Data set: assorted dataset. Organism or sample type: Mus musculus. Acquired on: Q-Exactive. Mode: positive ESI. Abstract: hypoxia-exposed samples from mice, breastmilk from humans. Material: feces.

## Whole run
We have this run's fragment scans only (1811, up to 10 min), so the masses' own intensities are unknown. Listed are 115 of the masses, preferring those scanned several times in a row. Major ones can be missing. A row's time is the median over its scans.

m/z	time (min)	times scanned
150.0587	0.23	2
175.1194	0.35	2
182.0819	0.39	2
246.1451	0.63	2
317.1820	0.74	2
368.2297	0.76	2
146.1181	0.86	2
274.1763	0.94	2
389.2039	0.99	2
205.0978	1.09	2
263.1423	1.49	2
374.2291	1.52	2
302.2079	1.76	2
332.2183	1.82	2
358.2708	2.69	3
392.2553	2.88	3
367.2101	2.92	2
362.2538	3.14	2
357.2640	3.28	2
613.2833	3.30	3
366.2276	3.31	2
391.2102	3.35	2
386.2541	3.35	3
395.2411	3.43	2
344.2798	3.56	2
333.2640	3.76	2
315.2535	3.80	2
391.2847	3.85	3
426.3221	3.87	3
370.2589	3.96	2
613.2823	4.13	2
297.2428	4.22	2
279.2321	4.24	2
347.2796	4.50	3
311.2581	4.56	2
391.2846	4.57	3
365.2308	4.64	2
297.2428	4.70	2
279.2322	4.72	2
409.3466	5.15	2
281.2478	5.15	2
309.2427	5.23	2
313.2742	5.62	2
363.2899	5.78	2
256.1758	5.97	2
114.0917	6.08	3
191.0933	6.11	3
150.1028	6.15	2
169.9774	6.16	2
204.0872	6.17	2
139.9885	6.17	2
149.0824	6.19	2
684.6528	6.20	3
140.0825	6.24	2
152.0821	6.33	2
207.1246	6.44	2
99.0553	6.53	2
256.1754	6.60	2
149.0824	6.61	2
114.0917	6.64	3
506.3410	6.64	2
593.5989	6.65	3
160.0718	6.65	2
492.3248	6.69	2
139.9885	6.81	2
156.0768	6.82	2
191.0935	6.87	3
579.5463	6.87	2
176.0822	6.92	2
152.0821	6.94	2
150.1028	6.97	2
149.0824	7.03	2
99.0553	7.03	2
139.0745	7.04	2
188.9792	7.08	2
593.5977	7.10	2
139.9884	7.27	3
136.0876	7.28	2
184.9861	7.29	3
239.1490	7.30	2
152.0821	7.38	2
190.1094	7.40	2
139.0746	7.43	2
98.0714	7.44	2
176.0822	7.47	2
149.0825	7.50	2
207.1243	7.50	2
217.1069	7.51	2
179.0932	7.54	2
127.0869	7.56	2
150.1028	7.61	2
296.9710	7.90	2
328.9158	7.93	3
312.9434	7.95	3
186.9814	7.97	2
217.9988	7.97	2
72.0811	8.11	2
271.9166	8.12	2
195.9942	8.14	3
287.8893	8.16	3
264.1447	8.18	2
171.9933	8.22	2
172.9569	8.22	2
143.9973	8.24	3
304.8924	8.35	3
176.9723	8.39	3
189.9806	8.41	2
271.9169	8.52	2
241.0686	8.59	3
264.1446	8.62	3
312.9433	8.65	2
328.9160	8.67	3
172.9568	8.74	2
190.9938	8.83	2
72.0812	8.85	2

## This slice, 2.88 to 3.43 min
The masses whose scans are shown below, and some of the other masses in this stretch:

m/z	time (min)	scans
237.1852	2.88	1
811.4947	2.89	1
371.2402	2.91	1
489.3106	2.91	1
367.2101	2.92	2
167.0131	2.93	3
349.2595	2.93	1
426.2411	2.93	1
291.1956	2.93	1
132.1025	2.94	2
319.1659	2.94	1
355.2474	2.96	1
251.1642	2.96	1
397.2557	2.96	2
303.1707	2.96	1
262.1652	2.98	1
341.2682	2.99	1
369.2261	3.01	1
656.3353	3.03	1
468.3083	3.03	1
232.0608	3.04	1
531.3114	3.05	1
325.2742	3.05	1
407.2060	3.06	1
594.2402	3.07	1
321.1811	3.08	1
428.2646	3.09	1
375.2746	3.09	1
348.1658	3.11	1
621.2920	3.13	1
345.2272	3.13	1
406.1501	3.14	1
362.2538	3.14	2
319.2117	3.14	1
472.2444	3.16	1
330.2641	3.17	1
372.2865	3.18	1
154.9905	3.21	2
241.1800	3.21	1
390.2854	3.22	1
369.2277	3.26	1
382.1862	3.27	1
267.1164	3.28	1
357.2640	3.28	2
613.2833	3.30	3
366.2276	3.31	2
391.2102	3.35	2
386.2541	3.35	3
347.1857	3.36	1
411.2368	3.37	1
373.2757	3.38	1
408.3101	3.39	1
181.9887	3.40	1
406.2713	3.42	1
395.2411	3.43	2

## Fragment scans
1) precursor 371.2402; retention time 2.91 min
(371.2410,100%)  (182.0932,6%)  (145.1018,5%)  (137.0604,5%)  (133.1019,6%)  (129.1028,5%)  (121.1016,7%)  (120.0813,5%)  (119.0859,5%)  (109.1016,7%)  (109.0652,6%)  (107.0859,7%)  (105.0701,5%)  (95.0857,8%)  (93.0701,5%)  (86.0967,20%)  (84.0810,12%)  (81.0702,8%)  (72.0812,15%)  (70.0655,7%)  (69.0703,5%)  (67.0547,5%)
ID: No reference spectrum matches. Formula candidates: C16H31N6O4+, score 0.29. By mass alone: 145.1018 C11H13+, 137.0604 C8H9O2+, 133.1019 C10H13+, 129.1028 C6H13N2O+, 121.1016 C9H13+, 120.0813 C8H10N+, 119.0859 C9H11+, 109.1016 C8H13+, 109.0652 C7H9O+, 107.0859 C8H11+, 105.0701 C8H9+, 95.0857 C7H11+, 93.0701 C7H9+, 86.0967 C5H12N+, 84.0810 C5H10N+, 81.0702 C6H9+, 72.0812 C4H10N+, 70.0655 C4H8N+, 69.0703 C5H9+, 67.0547 C5H7+.

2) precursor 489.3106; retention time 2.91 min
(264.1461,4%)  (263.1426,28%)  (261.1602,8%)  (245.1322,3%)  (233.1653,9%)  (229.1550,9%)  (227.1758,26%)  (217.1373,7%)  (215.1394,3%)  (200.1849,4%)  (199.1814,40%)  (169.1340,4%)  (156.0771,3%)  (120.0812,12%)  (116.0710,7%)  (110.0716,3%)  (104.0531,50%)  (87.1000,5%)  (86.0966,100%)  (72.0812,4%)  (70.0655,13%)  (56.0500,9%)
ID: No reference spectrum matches. Formula candidates: C23H45N4O5S+, score 0.21. By mass alone: 120.0812 C8H10N+, 116.0710 C5H10NO2+, 86.0966 C5H12N+, 70.0655 C4H8N+, 56.0500 C3H6N+.

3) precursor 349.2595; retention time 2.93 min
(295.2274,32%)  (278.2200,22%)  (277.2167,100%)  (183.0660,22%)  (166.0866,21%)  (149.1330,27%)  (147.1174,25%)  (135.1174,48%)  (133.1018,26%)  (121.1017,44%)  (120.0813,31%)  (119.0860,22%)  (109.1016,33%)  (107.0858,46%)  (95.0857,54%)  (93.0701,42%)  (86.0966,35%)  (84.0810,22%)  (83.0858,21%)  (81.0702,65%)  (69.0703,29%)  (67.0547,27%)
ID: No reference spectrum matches. Formula: undetermined. Mass differences fit 3 H2O to 295.2274. By mass alone: 149.1330 C11H17+, 147.1174 C11H15+, 135.1174 C10H15+, 133.1018 C10H13+, 121.1017 C9H13+, 120.0813 C8H10N+, 119.0860 C9H11+, 109.1016 C8H13+, 107.0858 C8H11+, 95.0857 C7H11+, 93.0701 C7H9+, 86.0966 C5H12N+, 84.0810 C5H10N+, 83.0858 C6H11+, 81.0702 C6H9+, 69.0703 C5H9+, 67.0547 C5H7+.

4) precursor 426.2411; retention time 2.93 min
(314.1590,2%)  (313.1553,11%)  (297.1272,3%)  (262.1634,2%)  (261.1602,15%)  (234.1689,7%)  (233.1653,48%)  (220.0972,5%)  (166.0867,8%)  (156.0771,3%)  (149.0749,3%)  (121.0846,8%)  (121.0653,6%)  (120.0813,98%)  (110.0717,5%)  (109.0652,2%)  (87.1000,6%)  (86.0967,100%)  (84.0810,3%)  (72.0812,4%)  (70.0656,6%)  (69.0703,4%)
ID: Likely formula C24H31N3O4 ([M+H]+, ion C24H32N3O4+). Estimated probability 0.96.
Fragment ions:
70.0656 C4H8N+
86.0967 C5H12N+
110.0717 C5H8N3+
120.0813 C8H10N+
121.0653 C8H9O+
166.0867 C9H12NO2+
220.0972 C12H14NO3+
233.1653 C14H21N2O+ loss of C10H11NO3
261.1602 C15H21N2O2+ loss of C9H11NO2
313.1553 C18H21N2O3+ loss of C6H11NO
Possible structures for C24H31N3O4 [M+H]+ (probability):
Phe-Leu-Phe, CC(C)CC(NC(=O)C(N)Cc1ccccc1)C(=O)NC(Cc1ccccc1)C(=O)O, p=25%
Leu-Phe-Phe, CC(C)CC(N)C(=O)NC(Cc1ccccc1)C(=O)NC(Cc1ccccc1)C(=O)O, p=14%
Phe-Phe-Leu, CC(C)CC(NC(=O)C(Cc1ccccc1)NC(=O)C(N)Cc1ccccc1)C(=O)O, p=4%
Phe-Ile-Phe, CCC(C)C(NC(=O)C(N)Cc1ccccc1)C(=O)NC(Cc1ccccc1)C(=O)O, p=3%
not listed, p=54%

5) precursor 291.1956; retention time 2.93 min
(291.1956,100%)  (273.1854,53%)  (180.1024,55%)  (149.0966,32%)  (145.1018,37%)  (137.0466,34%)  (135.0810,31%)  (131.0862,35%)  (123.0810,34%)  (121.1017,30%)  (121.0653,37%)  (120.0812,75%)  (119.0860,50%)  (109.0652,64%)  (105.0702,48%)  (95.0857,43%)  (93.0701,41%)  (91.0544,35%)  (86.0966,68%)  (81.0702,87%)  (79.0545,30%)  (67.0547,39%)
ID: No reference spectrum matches. Formula: undetermined. Mass differences fit H2O to 273.1854. By mass alone: 149.0966 C10H13O+, 145.1018 C11H13+, 135.0810 C9H11O+, 131.0862 C10H11+, 123.0810 C8H11O+, 121.1017 C9H13+, 121.0653 C8H9O+, 119.0860 C9H11+, 109.0652 C7H9O+, 105.0702 C8H9+, 95.0857 C7H11+, 93.0701 C7H9+, 91.0544 C7H7+, 86.0966 C5H12N+, 81.0702 C6H9+, 79.0545 C6H7+, 67.0547 C5H7+.

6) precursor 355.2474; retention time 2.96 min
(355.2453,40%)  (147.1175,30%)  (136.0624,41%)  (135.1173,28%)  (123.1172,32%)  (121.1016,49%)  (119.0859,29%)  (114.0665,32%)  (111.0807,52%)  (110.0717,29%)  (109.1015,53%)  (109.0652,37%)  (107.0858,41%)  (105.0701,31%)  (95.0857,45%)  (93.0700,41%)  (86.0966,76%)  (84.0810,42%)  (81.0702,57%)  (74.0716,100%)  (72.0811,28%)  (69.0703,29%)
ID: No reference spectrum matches. Formula: undetermined. By mass alone: 147.1175 C11H15+, 136.0624 C5H6N5+, 135.1173 C10H15+, 123.1172 C9H15+, 121.1016 C9H13+, 119.0859 C9H11+, 114.0665 C4H8N3O+, 111.0807 C7H11O+, 110.0717 C5H8N3+, 109.1015 C8H13+, 109.0652 C7H9O+, 107.0858 C8H11+, 105.0701 C8H9+, 95.0857 C7H11+, 93.0700 C7H9+, 86.0966 C5H12N+, 84.0810 C5H10N+, 81.0702 C6H9+, 74.0716 C2H8N3+, 72.0811 C4H10N+, 69.0703 C5H9+.

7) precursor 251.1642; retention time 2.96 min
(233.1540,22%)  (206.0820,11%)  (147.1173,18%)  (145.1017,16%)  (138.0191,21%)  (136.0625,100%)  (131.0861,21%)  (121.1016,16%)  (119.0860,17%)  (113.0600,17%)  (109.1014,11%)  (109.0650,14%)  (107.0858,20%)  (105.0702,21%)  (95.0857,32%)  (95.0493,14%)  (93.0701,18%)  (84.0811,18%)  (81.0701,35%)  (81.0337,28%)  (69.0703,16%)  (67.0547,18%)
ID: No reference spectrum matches. Formula: undetermined. Mass differences fit H2O to 233.1540. By mass alone: 147.1173 C11H15+, 145.1017 C11H13+, 131.0861 C10H11+, 121.1016 C9H13+, 119.0860 C9H11+, 113.0600 C6H9O2+, 109.1014 C8H13+, 109.0650 C7H9O+, 107.0858 C8H11+, 105.0702 C8H9+, 95.0857 C7H11+, 95.0493 C6H7O+, 93.0701 C7H9+, 84.0811 C5H10N+, 81.0701 C6H9+, 81.0337 C5H5O+, 69.0703 C5H9+, 67.0547 C5H7+.

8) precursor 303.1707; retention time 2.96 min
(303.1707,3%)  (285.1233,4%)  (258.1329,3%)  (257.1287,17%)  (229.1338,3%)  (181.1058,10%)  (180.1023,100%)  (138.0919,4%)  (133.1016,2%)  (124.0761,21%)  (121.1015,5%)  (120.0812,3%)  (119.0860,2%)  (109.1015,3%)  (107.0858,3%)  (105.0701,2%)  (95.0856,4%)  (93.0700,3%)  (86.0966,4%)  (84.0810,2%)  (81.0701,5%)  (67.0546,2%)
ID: Ion formula probably C17H23N2O3+. Estimated probability 0.53.
Fragment ions:
81.0701 C6H9+
86.0966 C5H12N+
121.1015 C9H13+ loss of C8H10N2O3
124.0761 C7H10NO+ loss of C10H13NO2
180.1023 C10H14NO2+ loss of C7H9NO
257.1287 C15H17N2O2+ loss of C2H6O
303.1707 C17H23N2O3+ (precursor)

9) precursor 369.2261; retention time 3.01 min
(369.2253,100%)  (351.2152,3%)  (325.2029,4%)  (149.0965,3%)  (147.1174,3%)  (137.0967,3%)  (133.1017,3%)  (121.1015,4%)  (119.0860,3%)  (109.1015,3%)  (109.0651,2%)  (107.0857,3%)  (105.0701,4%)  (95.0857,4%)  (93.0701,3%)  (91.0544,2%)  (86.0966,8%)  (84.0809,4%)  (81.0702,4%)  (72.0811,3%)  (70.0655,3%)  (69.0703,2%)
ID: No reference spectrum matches. Formula candidates: C19H30N4NaO2+, score 0.11. Mass differences fit H2O to 351.2152. By mass alone: 149.0965 C10H13O+, 147.1174 C11H15+, 137.0967 C9H13O+, 133.1017 C10H13+, 121.1015 C9H13+, 119.0860 C9H11+, 109.1015 C8H13+, 109.0651 C7H9O+, 107.0857 C8H11+, 105.0701 C8H9+, 95.0857 C7H11+, 93.0701 C7H9+, 91.0544 C7H7+, 86.0966 C5H12N+, 84.0809 C5H10N+, 81.0702 C6H9+, 72.0811 C4H10N+, 70.0655 C4H8N+, 69.0703 C5H9+.

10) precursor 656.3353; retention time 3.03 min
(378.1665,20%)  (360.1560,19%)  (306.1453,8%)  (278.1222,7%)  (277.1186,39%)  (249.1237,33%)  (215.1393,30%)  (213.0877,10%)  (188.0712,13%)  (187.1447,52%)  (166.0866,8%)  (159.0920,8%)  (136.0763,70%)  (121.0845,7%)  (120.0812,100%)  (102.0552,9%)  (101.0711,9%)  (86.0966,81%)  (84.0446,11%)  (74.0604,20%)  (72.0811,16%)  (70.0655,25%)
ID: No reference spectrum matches. Formula: undetermined. By mass alone: 159.0920 C10H11N2+, 136.0763 C8H10NO+, 120.0812 C8H10N+, 102.0552 C4H8NO2+, 101.0711 C4H9N2O+, 86.0966 C5H12N+, 84.0446 C4H6NO+, 74.0604 C3H8NO+, 72.0811 C4H10N+, 70.0655 C4H8N+.

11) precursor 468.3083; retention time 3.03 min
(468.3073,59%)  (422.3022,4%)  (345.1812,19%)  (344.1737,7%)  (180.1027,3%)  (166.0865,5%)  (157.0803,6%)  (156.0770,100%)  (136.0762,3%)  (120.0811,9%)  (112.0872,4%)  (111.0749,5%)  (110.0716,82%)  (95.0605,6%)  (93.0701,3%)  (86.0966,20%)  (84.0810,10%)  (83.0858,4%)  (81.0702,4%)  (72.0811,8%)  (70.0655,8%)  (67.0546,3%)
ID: Ion formula probably C24H42N3O6+. This scan alone may not settle the call. Estimated probability 0.71.
Fragment ions:
70.0655 C4H8N+
72.0811 C4H10N+
83.0858 C6H11+
84.0810 C5H10N+
86.0966 C5H12N+
95.0605 C5H7N2+
110.0716 C5H8N3+
120.0811 C8H10N+
156.0770 C6H10N3O2+
166.0865 C9H12NO2+
468.3073 C24H42N3O6+ (precursor)

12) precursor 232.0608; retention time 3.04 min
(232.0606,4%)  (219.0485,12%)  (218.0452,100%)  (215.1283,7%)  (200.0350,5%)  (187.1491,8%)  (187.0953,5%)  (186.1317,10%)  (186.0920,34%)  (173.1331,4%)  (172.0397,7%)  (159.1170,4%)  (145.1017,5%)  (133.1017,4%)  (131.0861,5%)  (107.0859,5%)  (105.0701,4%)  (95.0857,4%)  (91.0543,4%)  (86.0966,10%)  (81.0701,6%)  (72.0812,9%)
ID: Ion formula probably C12H10NO4+. Estimated probability 0.59.
Fragment ions:
91.0543 C7H7+ loss of C5H3NO4
172.0397 C10H6NO2+ loss of C2H4O2
200.0350 C11H6NO3+ loss of CH4O
218.0452 C11H8NO4+ loss of CH2
232.0606 C12H10NO4+ (precursor)

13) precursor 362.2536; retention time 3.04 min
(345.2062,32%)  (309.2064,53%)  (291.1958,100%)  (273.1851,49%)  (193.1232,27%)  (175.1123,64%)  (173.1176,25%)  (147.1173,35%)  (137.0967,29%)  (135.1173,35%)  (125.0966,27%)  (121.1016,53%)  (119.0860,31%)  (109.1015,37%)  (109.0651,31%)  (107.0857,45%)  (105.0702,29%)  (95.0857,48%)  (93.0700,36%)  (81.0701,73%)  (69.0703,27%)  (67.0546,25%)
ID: Likely formula C18H32O6 ([M+NH4]+, ion C18H36NO6+). Estimated probability 0.97.
Fragment ions:
67.0546 C5H7+
69.0703 C5H9+
81.0701 C6H9+
93.0700 C7H9+
95.0857 C7H11+
105.0702 C8H9+
107.0857 C8H11+
109.0651 C7H9O+
109.1015 C8H13+
119.0860 C9H11+
121.1016 C9H13+
125.0966 C8H13O+
135.1173 C10H15+
137.0967 C9H13O+
147.1173 C11H15+
173.1176 C9H17O3+ loss of C9H19NO3
175.1123 C12H15O+
193.1232 C12H17O2+
273.1851 C18H25O2+
291.1958 C18H27O3+
309.2064 C18H29O4+ loss of 2 H2O + NH3
Possible structures for C18H32O6 [M+NH4]+ (probability):
delta14-10-PhytoF, CCC(O)C=CC1OC(C(O)CCCCCCCC(=O)O)CC1O, p=13%
delta14-9-PhytoF, CCC(O)C=CC(O)C1CC(O)C(CCCCCCCC(=O)O)O1, p=9%
delta10-13-PhytoF, CCC1OC(C(O)C=CC(O)CCCCCCCC(=O)O)CC1O, p=4%
FA 18:2+4O, CCC(O)C1CC(O)C(C=CC(O)CCCCCCCC(=O)O)O1, p=4%
not listed, p=70%

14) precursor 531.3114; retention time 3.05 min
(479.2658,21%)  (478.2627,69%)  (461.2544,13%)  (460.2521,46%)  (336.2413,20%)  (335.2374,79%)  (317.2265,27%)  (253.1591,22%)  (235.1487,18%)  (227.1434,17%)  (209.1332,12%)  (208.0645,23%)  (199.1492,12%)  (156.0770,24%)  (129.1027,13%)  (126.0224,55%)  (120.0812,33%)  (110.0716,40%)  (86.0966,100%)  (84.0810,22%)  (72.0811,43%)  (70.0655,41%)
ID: Tentatively 7-oxo-taurodeoxycholate, CC(CCC(=O)NCCS(=O)(=O)O)C1CCC2C3C(=O)CC4CC(O)CCC4(C)C3CC(O)C12C or a related isomer (C26H43NO7S, [M+NH4]+). Estimated probability 0.50. Class: Steroids and steroid derivatives.
Fragment ions:
70.0655 C4H8N+
72.0811 C4H10N+
84.0810 C5H10N+
86.0966 C5H12N+
120.0812 C8H10N+
126.0224 C2H8NO3S+
129.1027 C6H13N2O+
199.1492 C15H19+
208.0645 C7H14NO4S+
227.1434 C16H19O+
460.2521 C26H38NO4S+
478.2627 C26H40NO5S+ loss of 2 H2O + NH3
Possible structures for C26H43NO7S [M+NH4]+ (probability):
7-oxo-taurodeoxycholate, CC(CCC(=O)NCCS(=O)(=O)O)C1CCC2C3C(=O)CC4CC(O)CCC4(C)C3CC(O)C12C, p=39%
not listed, p=61%

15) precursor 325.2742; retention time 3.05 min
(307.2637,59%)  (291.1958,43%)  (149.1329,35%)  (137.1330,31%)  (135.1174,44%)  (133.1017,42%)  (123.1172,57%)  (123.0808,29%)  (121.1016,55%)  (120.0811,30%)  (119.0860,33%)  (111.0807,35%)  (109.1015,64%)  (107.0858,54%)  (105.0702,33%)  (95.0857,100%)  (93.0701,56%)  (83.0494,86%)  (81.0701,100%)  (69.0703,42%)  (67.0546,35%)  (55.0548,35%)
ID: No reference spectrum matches. Formula: undetermined. Mass differences fit H2O to 307.2637. By mass alone: 149.1329 C11H17+, 137.1330 C10H17+, 135.1174 C10H15+, 123.1172 C9H15+, 123.0808 C8H11O+, 121.1016 C9H13+, 120.0811 C8H10N+, 119.0860 C9H11+, 111.0807 C7H11O+, 109.1015 C8H13+, 107.0858 C8H11+, 105.0702 C8H9+, 95.0857 C7H11+, 93.0701 C7H9+, 83.0494 C5H7O+, 81.0701 C6H9+, 69.0703 C5H9+, 67.0546 C5H7+, 55.0548 C4H7+.

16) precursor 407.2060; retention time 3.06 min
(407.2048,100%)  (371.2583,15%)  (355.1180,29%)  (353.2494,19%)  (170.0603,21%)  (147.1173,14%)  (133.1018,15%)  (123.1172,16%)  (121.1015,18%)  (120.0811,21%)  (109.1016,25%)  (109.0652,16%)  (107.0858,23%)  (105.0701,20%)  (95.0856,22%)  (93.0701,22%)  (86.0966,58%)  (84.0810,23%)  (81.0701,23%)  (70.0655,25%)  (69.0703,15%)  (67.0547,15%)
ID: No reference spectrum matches. Formula: undetermined. By mass alone: 147.1173 C11H15+, 133.1018 C10H13+, 123.1172 C9H15+, 121.1015 C9H13+, 120.0811 C8H10N+, 109.1016 C8H13+, 109.0652 C7H9O+, 107.0858 C8H11+, 105.0701 C8H9+, 95.0856 C7H11+, 93.0701 C7H9+, 86.0966 C5H12N+, 84.0810 C5H10N+, 81.0701 C6H9+, 70.0655 C4H8N+, 69.0703 C5H9+, 67.0547 C5H7+.

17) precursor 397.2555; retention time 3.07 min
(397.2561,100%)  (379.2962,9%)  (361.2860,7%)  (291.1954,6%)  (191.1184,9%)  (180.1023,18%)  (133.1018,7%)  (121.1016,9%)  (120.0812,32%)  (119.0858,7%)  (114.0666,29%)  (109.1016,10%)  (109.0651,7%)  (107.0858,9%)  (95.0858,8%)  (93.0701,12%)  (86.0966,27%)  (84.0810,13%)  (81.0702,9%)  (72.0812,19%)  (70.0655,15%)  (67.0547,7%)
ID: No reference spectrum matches. Formula candidates: C18H33N6O4+, score 0.57. The first would be C18H32N6O4 as [M+H]+. Under C18H33N6O4+: peaks explained: 191.1184 C11H15N2O+, 180.1023 C10H14NO2+, 133.1018 C10H13+, 121.1016 C9H13+, 120.0812 C8H10N+, 119.0858 C9H11+, 114.0666 C4H8N3O+, 109.1016 C8H13+, 109.0651 C7H9O+, 107.0858 C8H11+, 95.0858 C7H11+, 93.0701 C7H9+, 86.0966 C5H12N+, 84.0810 C5H10N+, 81.0702 C6H9+, 72.0812 C4H10N+, 70.0655 C4H8N+, 67.0547 C5H7+.

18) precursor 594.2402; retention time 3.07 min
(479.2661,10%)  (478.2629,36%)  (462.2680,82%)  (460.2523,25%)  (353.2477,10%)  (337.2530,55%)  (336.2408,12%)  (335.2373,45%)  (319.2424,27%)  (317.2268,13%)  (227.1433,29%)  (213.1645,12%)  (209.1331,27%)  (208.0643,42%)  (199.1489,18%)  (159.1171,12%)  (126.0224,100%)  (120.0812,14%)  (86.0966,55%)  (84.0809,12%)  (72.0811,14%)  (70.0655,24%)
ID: Ion formula probably C26H44NO10S2+. Estimated probability 0.64.
Fragment ions:
70.0655 C4H8N+
72.0811 C4H10N+
84.0809 C5H10N+
86.0966 C5H12N+
120.0812 C8H10N+
126.0224 C2H8NO3S+
159.1171 C12H15+
199.1489 C15H19+
208.0643 C7H14NO4S+
209.1331 C16H17+
213.1645 C16H21+
227.1433 C16H19O+
317.2268 C24H29+
319.2424 C24H31+
335.2373 C24H31O+
337.2530 C24H33O+
353.2477 C24H33O2+

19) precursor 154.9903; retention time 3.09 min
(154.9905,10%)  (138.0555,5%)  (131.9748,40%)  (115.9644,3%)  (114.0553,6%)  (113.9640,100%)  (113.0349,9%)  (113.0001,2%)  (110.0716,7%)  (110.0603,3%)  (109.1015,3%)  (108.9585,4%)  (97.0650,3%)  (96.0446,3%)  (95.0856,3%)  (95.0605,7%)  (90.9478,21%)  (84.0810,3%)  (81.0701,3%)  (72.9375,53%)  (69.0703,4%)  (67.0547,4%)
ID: Likely inorganic or metal-containing ion. Estimated probability 0.80.

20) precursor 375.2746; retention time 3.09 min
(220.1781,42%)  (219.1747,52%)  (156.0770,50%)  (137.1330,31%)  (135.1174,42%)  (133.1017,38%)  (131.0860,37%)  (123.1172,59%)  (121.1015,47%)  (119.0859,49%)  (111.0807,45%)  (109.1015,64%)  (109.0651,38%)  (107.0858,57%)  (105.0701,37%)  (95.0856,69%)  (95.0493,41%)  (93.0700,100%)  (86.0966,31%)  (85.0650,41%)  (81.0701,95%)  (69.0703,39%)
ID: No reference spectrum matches. Formula: undetermined. By mass alone: 156.0770 C6H10N3O2+, 137.1330 C10H17+, 135.1174 C10H15+, 133.1017 C10H13+, 131.0860 C10H11+, 123.1172 C9H15+, 121.1015 C9H13+, 119.0859 C9H11+, 111.0807 C7H11O+, 109.1015 C8H13+, 109.0651 C7H9O+, 107.0858 C8H11+, 105.0701 C8H9+, 95.0856 C7H11+, 95.0493 C6H7O+, 93.0700 C7H9+, 86.0966 C5H12N+, 85.0650 C5H9O+, 81.0701 C6H9+, 69.0703 C5H9+.

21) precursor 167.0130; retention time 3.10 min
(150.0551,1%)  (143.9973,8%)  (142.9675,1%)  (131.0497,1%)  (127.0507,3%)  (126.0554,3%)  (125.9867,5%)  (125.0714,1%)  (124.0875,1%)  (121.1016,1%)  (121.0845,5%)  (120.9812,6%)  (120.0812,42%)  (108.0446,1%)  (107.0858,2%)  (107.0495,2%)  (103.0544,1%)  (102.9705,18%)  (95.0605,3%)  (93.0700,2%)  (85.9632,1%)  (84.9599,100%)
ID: Probably not a sample metabolite as such: calcium adduct ion, CaC5H7N2O2+. This scan alone may not settle the call. Estimated probability 0.84.

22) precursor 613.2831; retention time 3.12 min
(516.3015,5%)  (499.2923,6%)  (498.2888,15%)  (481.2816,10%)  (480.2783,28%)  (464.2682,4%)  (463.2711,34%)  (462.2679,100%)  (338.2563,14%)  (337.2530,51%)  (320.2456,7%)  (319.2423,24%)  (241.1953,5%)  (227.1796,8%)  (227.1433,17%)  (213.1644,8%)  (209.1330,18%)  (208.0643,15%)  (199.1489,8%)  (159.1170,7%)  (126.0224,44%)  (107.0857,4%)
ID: Ion formula C26H49N2O10S2+; adduct and structure open. Estimated probability 0.99. Class: Steroids and steroid derivatives.
Fragment ions:
107.0857 C8H11+
126.0224 C2H8NO3S+
159.1170 C12H15+
199.1489 C15H19+
208.0643 C7H14NO4S+
213.1644 C16H21+
227.1433 C16H19O+
227.1796 C17H23+
241.1953 C18H25+
464.2682 C22H42NO7S+ loss of C4H7NO3S
516.3015 C26H46NO7S+ loss of H3NO3S

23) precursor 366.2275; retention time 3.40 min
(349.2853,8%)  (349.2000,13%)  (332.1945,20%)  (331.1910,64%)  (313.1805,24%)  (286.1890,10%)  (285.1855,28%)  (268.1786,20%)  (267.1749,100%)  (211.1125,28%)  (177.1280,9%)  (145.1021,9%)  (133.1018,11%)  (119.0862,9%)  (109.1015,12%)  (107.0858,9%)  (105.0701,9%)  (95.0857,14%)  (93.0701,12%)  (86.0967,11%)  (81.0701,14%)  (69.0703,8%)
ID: Likely formula C20H28O5 ([M+NH4]+, ion C20H32NO5+). Estimated probability 0.88. Class: Prenol lipids.
Fragment ions:
69.0703 C5H9+
81.0701 C6H9+
93.0701 C7H9+
95.0857 C7H11+
105.0701 C8H9+
107.0858 C8H11+
109.1015 C8H13+
119.0862 C9H11+
133.1018 C10H13+
145.1021 C11H13+
177.1280 C12H17O+ loss of C8H15NO4
267.1749 C19H23O+
285.1855 C19H25O2+
313.1805 C20H25O3+ loss of 2 H2O + NH3
331.1910 C20H27O4+ loss of H2O + NH3

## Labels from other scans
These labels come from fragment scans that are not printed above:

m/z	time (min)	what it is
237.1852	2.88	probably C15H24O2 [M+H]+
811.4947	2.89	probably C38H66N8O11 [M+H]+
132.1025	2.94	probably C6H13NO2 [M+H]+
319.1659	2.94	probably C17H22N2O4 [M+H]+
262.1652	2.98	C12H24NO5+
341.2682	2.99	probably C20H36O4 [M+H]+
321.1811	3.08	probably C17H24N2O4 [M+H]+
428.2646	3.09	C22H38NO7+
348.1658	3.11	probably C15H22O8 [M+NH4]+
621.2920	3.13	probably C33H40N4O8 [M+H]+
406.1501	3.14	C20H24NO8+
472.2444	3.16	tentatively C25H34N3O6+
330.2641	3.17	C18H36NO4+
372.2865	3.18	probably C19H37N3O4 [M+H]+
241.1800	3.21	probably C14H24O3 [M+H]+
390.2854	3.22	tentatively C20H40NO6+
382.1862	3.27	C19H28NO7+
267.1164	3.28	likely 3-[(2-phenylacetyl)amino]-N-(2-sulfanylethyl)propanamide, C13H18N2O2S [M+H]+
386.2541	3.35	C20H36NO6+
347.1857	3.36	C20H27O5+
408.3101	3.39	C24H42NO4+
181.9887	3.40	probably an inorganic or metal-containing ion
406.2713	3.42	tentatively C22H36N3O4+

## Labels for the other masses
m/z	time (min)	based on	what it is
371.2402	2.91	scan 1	unknown
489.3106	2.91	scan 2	unknown
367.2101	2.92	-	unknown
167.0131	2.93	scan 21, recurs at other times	probably a calcium adduct ion (perhaps background, or a peak's tail)
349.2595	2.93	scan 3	unknown
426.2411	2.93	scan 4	probably C24H31N3O4 [M+H]+
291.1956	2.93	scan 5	unknown
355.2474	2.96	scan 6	unknown
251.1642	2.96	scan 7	unknown
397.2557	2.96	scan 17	unknown
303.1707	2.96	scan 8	tentatively C17H23N2O3+
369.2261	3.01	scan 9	unknown
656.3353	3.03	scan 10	unknown
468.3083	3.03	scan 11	tentatively C24H42N3O6+
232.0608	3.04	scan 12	tentatively C12H10NO4+
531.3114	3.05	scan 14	tentatively 7-oxo-taurodeoxycholate or an isomer, C26H43NO7S [M+NH4]+
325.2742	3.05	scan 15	unknown
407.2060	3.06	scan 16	unknown
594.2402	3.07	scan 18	tentatively C26H44NO10S2+
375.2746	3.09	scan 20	unknown
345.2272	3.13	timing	probably [M+H]+ of the molecule that gives 362.2538 (C18H32O6)
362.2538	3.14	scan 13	probably C18H32O6 [M+NH4]+
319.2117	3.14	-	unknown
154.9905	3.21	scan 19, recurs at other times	probably an inorganic or metal-containing ion (perhaps background, or a peak's tail)
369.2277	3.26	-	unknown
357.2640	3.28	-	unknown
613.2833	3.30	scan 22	C26H49N2O10S2+
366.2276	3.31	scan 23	probably C20H28O5 [M+NH4]+
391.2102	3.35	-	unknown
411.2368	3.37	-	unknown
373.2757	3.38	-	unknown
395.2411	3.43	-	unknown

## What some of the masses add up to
- At 3.14 min, 2 masses probably come from one molecule, C18H32O6: 362.2538 [M+NH4]+ and 345.2272 [M+H]+.